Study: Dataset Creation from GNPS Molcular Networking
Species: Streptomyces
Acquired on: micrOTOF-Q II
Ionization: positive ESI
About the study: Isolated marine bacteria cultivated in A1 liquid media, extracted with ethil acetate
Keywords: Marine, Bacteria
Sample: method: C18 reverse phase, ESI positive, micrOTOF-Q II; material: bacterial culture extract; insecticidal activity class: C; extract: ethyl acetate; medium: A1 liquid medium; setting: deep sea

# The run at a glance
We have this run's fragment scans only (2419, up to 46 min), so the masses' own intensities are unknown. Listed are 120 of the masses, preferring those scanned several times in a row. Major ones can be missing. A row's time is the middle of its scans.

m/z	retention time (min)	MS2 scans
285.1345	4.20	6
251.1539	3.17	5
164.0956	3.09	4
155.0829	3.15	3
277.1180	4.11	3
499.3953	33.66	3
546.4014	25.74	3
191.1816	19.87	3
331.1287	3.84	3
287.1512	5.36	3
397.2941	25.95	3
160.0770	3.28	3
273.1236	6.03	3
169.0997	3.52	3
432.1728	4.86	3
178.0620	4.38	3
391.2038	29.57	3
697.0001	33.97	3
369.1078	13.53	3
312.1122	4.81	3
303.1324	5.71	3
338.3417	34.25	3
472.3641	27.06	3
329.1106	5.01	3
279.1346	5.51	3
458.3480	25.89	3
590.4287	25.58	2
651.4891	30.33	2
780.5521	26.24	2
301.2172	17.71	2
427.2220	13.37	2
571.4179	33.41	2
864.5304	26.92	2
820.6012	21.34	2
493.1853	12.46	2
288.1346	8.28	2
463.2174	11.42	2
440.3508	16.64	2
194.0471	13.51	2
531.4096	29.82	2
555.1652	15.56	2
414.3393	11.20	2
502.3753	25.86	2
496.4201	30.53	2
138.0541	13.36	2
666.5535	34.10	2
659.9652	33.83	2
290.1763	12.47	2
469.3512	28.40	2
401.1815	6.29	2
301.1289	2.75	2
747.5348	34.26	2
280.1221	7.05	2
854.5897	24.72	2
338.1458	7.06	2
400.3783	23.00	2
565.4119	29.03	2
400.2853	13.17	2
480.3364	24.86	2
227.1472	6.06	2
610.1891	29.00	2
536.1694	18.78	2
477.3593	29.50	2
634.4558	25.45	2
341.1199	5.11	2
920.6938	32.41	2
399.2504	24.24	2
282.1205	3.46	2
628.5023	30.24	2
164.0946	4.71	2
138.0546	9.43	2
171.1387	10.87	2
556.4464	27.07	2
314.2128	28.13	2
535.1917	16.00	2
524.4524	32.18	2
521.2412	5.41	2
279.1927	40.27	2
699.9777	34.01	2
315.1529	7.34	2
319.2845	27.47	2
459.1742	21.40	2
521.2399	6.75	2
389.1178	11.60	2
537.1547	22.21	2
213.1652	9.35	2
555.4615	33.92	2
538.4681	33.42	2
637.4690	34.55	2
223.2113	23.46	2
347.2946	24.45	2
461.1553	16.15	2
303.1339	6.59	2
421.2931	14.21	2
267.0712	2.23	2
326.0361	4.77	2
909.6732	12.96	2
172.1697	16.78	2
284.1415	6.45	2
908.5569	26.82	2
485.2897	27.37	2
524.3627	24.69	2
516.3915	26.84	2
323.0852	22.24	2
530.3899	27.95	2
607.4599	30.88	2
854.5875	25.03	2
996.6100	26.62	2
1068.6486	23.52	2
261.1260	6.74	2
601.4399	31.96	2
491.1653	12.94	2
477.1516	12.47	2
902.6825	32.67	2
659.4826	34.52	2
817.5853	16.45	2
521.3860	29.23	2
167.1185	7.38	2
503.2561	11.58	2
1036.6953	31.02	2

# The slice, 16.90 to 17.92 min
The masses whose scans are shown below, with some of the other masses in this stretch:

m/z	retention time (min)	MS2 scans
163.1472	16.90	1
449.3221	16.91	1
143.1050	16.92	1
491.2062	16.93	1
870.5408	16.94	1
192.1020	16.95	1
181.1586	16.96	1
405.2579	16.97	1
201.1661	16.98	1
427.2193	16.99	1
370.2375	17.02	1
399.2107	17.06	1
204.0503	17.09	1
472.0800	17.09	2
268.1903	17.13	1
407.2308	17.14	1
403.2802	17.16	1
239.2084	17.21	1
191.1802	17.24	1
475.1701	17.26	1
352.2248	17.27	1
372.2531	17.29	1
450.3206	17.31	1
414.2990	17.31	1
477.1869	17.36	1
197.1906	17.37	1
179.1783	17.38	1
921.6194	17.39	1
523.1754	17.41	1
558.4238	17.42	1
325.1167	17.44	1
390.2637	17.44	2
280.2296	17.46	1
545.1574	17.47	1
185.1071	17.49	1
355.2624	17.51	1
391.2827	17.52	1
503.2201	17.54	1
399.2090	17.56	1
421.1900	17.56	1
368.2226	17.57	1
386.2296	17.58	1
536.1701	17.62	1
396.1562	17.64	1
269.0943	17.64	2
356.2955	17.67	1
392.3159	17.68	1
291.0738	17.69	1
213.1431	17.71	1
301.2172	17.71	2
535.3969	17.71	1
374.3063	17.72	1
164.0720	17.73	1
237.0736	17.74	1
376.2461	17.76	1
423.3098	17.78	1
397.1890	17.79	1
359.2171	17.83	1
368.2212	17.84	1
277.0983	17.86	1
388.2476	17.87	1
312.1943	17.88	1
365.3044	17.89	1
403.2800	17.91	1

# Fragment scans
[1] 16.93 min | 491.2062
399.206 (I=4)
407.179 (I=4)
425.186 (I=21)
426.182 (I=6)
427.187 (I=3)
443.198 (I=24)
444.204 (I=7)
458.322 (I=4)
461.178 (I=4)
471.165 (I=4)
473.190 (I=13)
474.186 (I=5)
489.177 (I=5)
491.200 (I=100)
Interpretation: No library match. Tentative formulas, best first: C24H31N2O9+, score 0.10. Precursor loses H2O to 473.190, CH4S to 443.198, CH2O2 + H2O to 427.187.

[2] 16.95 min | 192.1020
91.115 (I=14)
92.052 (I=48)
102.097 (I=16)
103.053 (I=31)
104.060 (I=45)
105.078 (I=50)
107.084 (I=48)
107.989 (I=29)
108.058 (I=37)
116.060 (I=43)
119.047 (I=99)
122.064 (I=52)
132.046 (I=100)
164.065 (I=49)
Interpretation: Tentative composition C11H14NO2+.

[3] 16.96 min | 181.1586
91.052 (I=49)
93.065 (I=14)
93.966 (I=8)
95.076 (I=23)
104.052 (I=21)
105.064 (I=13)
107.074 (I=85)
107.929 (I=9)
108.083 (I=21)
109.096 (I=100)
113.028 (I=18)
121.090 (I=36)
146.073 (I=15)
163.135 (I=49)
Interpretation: Tentative composition C12H21O+. This ion alone may not settle the call. Some main peaks are unassigned, so the spectrum may be mixed.

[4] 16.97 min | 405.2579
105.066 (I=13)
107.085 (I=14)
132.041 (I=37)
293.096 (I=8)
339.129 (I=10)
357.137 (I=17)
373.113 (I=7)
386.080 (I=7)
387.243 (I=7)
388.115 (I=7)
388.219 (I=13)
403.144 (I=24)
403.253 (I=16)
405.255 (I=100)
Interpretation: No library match. No confident formula. Precursor loses H2O to 387.243.

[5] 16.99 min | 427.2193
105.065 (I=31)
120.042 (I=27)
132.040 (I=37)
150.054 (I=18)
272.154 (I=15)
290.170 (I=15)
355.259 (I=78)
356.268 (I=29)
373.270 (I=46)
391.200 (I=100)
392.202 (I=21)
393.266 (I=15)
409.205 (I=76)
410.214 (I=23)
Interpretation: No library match. No confident formula. Precursor loses H2O to 409.205.

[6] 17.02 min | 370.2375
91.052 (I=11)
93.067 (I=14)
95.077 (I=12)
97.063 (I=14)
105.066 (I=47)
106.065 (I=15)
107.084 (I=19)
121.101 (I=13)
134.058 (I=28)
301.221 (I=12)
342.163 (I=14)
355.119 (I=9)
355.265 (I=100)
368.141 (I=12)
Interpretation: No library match. No confident formula. Fragments with one fitting formula: 121.101 C9H13+.

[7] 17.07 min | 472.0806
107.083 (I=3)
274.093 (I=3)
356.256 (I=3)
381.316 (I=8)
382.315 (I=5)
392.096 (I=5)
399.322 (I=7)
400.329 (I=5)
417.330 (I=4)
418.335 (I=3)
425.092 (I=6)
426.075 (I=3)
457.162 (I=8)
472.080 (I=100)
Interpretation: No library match. No confident formula. Precursor loses CH2O2 to 426.075.

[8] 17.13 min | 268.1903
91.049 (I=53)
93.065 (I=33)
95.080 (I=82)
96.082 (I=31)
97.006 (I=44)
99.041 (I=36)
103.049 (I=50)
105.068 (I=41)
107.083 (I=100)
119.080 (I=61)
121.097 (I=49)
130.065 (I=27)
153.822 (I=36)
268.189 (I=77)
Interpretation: Ion formula C15H26NO3+; adduct and structure open. Some main peaks are unassigned, so the spectrum may be mixed.

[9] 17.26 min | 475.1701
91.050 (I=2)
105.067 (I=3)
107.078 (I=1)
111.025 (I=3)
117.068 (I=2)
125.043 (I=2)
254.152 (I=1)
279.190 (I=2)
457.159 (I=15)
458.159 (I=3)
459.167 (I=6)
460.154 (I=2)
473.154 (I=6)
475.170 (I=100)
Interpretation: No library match. Tentative formulas, best first: C27H27N2O4S+, score 0.22. Precursor loses H2O to 457.159.

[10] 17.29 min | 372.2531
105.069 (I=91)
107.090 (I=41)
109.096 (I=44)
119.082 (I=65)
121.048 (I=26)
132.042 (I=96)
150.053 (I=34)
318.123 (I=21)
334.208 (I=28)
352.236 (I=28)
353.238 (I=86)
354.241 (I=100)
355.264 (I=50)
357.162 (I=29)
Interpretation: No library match. No confident formula. Precursor loses H2O to 354.241.

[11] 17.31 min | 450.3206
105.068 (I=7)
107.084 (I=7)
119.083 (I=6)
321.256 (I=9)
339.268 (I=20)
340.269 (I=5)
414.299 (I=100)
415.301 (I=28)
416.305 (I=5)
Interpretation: [M+H]+ of C26H43NO5: Glycoursodeoxycholic acid, CC(CCC(=O)NCC(=O)O)C1CCC2C3C(O)CC4CC(O)CCC4(C)C3CCC12C, or an isomer much like it. Estimated probability 1.00.
Peak formulas, by exact mass: m/z 414.299 C26H40NO3+; m/z 339.268 C24H35O+; m/z 321.256 C24H33+; m/z 107.084 C8H11+; m/z 105.068 C8H9+

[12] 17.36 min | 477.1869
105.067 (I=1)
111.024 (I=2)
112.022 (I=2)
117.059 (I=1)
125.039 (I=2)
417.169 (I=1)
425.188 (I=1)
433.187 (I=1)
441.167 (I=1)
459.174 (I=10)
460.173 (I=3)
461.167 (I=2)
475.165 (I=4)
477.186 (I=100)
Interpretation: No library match. No confident formula. Precursor loses H2O to 459.174.

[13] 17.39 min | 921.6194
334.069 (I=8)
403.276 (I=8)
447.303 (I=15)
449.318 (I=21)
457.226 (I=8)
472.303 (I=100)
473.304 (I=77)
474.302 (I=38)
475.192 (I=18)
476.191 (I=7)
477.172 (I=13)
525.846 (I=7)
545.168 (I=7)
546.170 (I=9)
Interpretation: Ion formula C52H86N2NaO10+; adduct and structure open. This ion alone may not settle the call. Estimated probability 0.96.

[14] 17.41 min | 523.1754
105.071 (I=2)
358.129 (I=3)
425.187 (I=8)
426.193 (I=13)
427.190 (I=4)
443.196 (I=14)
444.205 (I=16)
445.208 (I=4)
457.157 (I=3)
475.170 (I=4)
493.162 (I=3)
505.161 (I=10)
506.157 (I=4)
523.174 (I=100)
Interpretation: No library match. No confident formula. Precursor loses H2O to 505.161, CH2O to 493.162, CH4S to 475.170.

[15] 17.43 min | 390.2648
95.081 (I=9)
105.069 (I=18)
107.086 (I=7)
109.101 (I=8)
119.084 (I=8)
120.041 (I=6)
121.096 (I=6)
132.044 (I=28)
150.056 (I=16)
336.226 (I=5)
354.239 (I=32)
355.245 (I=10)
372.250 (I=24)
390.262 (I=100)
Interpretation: Likely formula C23H35NO4 ([M+H]+, ion C23H36NO4+). Estimated probability 0.71.
Peak formulas, by exact mass: m/z 390.262 precursor; m/z 372.250 C23H34NO3+; m/z 354.239 C23H32NO2+; m/z 150.056 C8H8NO2+; m/z 132.044 C8H6NO+; m/z 119.084 C9H11+; m/z 109.101 C8H13+; m/z 107.086 C8H11+; m/z 105.069 C8H9+

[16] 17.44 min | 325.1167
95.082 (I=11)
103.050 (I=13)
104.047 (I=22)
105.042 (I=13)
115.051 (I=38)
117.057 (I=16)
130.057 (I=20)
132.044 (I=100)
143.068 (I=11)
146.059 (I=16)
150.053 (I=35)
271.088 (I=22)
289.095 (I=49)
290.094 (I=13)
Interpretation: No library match. Tentative formulas, best first: C18H17N2O4+, score 0.45; C10H21N4O6S+, score 0.11. Precursor loses 2 H2O to 289.095.

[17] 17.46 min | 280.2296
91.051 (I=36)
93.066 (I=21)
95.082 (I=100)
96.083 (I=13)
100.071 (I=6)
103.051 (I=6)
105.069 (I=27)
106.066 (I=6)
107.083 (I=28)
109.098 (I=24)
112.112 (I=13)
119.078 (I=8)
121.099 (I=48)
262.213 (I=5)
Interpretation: Tentative composition C17H30NO2+. Some main peaks are unassigned, so the spectrum may be mixed.

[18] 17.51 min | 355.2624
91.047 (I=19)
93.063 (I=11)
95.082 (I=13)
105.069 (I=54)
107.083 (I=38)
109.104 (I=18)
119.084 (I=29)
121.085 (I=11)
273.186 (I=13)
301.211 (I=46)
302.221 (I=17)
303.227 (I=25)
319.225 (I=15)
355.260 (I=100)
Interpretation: Tentative composition C24H35O2+. This ion alone may not settle the call.

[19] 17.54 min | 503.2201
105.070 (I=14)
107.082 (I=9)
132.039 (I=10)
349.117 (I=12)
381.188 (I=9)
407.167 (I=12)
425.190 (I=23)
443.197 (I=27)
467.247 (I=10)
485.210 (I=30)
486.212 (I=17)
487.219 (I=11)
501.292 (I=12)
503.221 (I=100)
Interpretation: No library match. No confident formula. Precursor loses H2O to 485.210, C2H4O2 to 443.197.

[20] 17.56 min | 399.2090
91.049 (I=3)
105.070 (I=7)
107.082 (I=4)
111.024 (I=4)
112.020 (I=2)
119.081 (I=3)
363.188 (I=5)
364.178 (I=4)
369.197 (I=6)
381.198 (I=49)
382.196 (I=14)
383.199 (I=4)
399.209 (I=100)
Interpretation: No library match. Tentative formulas, best first: C23H28FN2O3+, score 0.10. Precursor loses H2O to 381.198, CH2O to 369.197.

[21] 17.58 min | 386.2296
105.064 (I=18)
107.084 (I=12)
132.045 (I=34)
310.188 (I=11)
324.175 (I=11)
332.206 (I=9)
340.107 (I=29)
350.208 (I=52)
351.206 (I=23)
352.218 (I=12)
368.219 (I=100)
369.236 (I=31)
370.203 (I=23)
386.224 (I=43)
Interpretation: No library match. No confident formula. Precursor loses H2O to 368.219, 2 H2O to 350.208. Fragments with one fitting formula: 105.064 C3H9N2O2+.

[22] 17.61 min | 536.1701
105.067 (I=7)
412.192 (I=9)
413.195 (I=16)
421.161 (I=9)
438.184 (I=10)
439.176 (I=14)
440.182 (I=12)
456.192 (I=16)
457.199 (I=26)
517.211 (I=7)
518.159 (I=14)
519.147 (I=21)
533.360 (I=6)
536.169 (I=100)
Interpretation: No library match. Tentative formulas, best first: C27H31NNaO7S+, score 0.57; C24H30N3O9S+, score 0.34. If C27H31NNaO7S+: fragments: 519.147 C27H28NaO7S+, 518.159 C27H29NNaO6S+, 457.199 C27H30NaO5+. Precursor loses H2O to 518.159.

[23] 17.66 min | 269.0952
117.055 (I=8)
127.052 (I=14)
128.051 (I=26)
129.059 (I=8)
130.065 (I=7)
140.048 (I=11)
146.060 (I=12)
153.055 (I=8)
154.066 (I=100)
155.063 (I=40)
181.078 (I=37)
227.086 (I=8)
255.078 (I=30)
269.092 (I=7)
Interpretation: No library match. Tentative formulas, best first: C12H17N2O3S+, score 0.40.

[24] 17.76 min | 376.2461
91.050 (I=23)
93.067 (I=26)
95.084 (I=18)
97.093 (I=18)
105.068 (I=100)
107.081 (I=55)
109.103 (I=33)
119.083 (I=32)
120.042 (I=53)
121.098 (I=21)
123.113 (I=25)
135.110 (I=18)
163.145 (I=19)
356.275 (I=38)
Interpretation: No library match. No confident formula. Fragments with one fitting formula: 135.110 C5H15N2O2+.

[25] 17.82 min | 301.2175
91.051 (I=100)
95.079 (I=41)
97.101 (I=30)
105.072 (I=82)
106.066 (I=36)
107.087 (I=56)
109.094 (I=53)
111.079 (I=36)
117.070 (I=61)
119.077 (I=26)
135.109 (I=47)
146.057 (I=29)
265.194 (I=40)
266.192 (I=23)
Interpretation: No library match. No confident formula. Precursor loses 2 H2O to 265.194. Fragments with one fitting formula: 107.087 C8H11+, 97.101 C7H13+.

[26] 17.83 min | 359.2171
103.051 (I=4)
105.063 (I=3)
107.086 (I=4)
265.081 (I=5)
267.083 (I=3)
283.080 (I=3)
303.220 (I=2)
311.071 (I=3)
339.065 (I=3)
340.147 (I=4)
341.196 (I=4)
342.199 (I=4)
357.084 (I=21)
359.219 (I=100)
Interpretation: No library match. No confident formula. Fragments with one fitting formula: 107.086 C8H11+, 105.063 C3H9N2O2+.

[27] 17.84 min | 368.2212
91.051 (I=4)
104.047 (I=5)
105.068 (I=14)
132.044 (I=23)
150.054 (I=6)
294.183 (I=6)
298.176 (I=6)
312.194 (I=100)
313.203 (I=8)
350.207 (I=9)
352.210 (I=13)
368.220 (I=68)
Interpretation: Tentative composition C23H30NO3+. Estimated probability 0.83.
Peak formulas, by exact mass: m/z 368.220 precursor; m/z 350.207 C23H28NO2+; m/z 312.194 C20H26NO2+; m/z 298.176 C19H24NO2+; m/z 294.183 C20H24NO+; m/z 150.054 C8H8NO2+; m/z 132.044 C8H6NO+; m/z 105.068 C8H9+

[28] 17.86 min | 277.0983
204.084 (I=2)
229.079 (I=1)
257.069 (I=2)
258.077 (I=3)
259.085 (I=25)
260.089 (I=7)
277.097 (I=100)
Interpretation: Likely formula C17H12N2O2 ([M+H]+, ion C17H13N2O2+). Estimated probability 0.96.
Peak formulas, by exact mass: m/z 277.097 precursor; m/z 259.085 C17H11N2O+

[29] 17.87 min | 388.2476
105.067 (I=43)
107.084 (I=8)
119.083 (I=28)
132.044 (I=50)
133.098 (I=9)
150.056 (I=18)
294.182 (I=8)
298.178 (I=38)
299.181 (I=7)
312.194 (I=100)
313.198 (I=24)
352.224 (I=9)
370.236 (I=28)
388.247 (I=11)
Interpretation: Tentative composition C23H34NO4+. Estimated probability 0.58.
Peak formulas, by exact mass: m/z 388.247 precursor; m/z 370.236 C23H32NO3+; m/z 352.224 C23H30NO2+; m/z 312.194 C20H26NO2+; m/z 298.178 C19H24NO2+; m/z 294.182 C20H24NO+; m/z 150.056 C8H8NO2+; m/z 132.044 C8H6NO+; m/z 119.083 C9H11+; m/z 107.084 C8H11+

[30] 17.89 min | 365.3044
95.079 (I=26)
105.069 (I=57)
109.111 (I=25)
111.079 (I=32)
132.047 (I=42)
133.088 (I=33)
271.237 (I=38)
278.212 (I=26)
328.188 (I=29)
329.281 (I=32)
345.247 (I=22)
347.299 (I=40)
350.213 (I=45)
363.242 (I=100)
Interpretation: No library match. No confident formula. Precursor loses 2 H2O to 329.281.

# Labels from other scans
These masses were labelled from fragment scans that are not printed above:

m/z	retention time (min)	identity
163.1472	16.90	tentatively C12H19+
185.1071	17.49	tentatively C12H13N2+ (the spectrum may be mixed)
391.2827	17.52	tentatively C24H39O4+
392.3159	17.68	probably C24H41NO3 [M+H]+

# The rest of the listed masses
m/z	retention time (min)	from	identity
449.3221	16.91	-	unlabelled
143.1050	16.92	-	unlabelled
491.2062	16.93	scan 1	unlabelled
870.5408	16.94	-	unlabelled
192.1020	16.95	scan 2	tentatively C11H14NO2+
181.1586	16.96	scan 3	tentatively C12H21O+ (the spectrum may be mixed)
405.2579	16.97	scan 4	unlabelled
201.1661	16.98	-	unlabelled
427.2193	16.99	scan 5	unlabelled
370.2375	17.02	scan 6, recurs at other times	unlabelled (perhaps background, or a peak's tail)
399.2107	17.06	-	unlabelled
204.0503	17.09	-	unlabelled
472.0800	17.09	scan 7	unlabelled
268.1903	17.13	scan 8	probably C15H26NO3+ (the spectrum may be mixed)
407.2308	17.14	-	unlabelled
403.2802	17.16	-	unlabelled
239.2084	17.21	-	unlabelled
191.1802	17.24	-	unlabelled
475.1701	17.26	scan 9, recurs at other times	unlabelled (perhaps background, or a peak's tail)
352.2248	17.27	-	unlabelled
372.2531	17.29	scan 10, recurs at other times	unlabelled (perhaps background, or a peak's tail)
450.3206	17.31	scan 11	Glycoursodeoxycholic acid or an isomer, C26H43NO5 [M+H]+
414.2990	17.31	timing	probably [M+H-2H2O]+ of the molecule that gives 450.3206 (Glycoursodeoxycholic acid or an isomer)
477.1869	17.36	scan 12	unlabelled
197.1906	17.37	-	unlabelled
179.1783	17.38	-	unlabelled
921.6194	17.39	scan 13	probably C52H86N2NaO10+
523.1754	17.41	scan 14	unlabelled
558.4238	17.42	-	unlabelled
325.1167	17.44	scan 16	unlabelled
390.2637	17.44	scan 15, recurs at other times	probably C23H35NO4 [M+H]+ (perhaps background, or a peak's tail)
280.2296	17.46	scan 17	tentatively C17H30NO2+ (the spectrum may be mixed)
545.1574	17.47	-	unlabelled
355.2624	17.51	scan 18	tentatively C24H35O2+
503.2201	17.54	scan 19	unlabelled
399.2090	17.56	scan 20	unlabelled
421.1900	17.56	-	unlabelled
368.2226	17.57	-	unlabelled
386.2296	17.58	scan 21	unlabelled
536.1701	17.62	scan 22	unlabelled
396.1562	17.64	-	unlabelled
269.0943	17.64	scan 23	unlabelled
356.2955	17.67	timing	probably [M+H-2H2O]+ of the molecule that gives 392.3159 (C24H41NO3)
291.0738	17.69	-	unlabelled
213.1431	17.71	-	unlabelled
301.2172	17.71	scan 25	unlabelled
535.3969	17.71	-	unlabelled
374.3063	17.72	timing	probably [M+H-H2O]+ of the molecule that gives 392.3159 (C24H41NO3)
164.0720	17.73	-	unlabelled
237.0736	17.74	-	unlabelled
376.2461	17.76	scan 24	unlabelled
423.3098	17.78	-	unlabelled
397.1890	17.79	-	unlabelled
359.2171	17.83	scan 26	unlabelled
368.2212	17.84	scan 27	tentatively C23H30NO3+
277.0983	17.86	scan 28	probably C17H12N2O2 [M+H]+
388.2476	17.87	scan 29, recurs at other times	tentatively C23H34NO4+ (perhaps background, or a peak's tail)
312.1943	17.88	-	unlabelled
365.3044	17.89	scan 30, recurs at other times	unlabelled (perhaps background, or a peak's tail)
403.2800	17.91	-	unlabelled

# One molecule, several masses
- At 17.31 min, 2 masses probably come from one molecule, Glycoursodeoxycholic acid or an isomer (C26H43NO5): 450.3206 [M+H]+ and 414.2990 [M+H-2H2O]+.
- At 17.68 min, 3 masses probably come from one molecule, C24H41NO3: 392.3159 [M+H]+, 374.3063 [M+H-H2O]+ and 356.2955 [M+H-2H2O]+.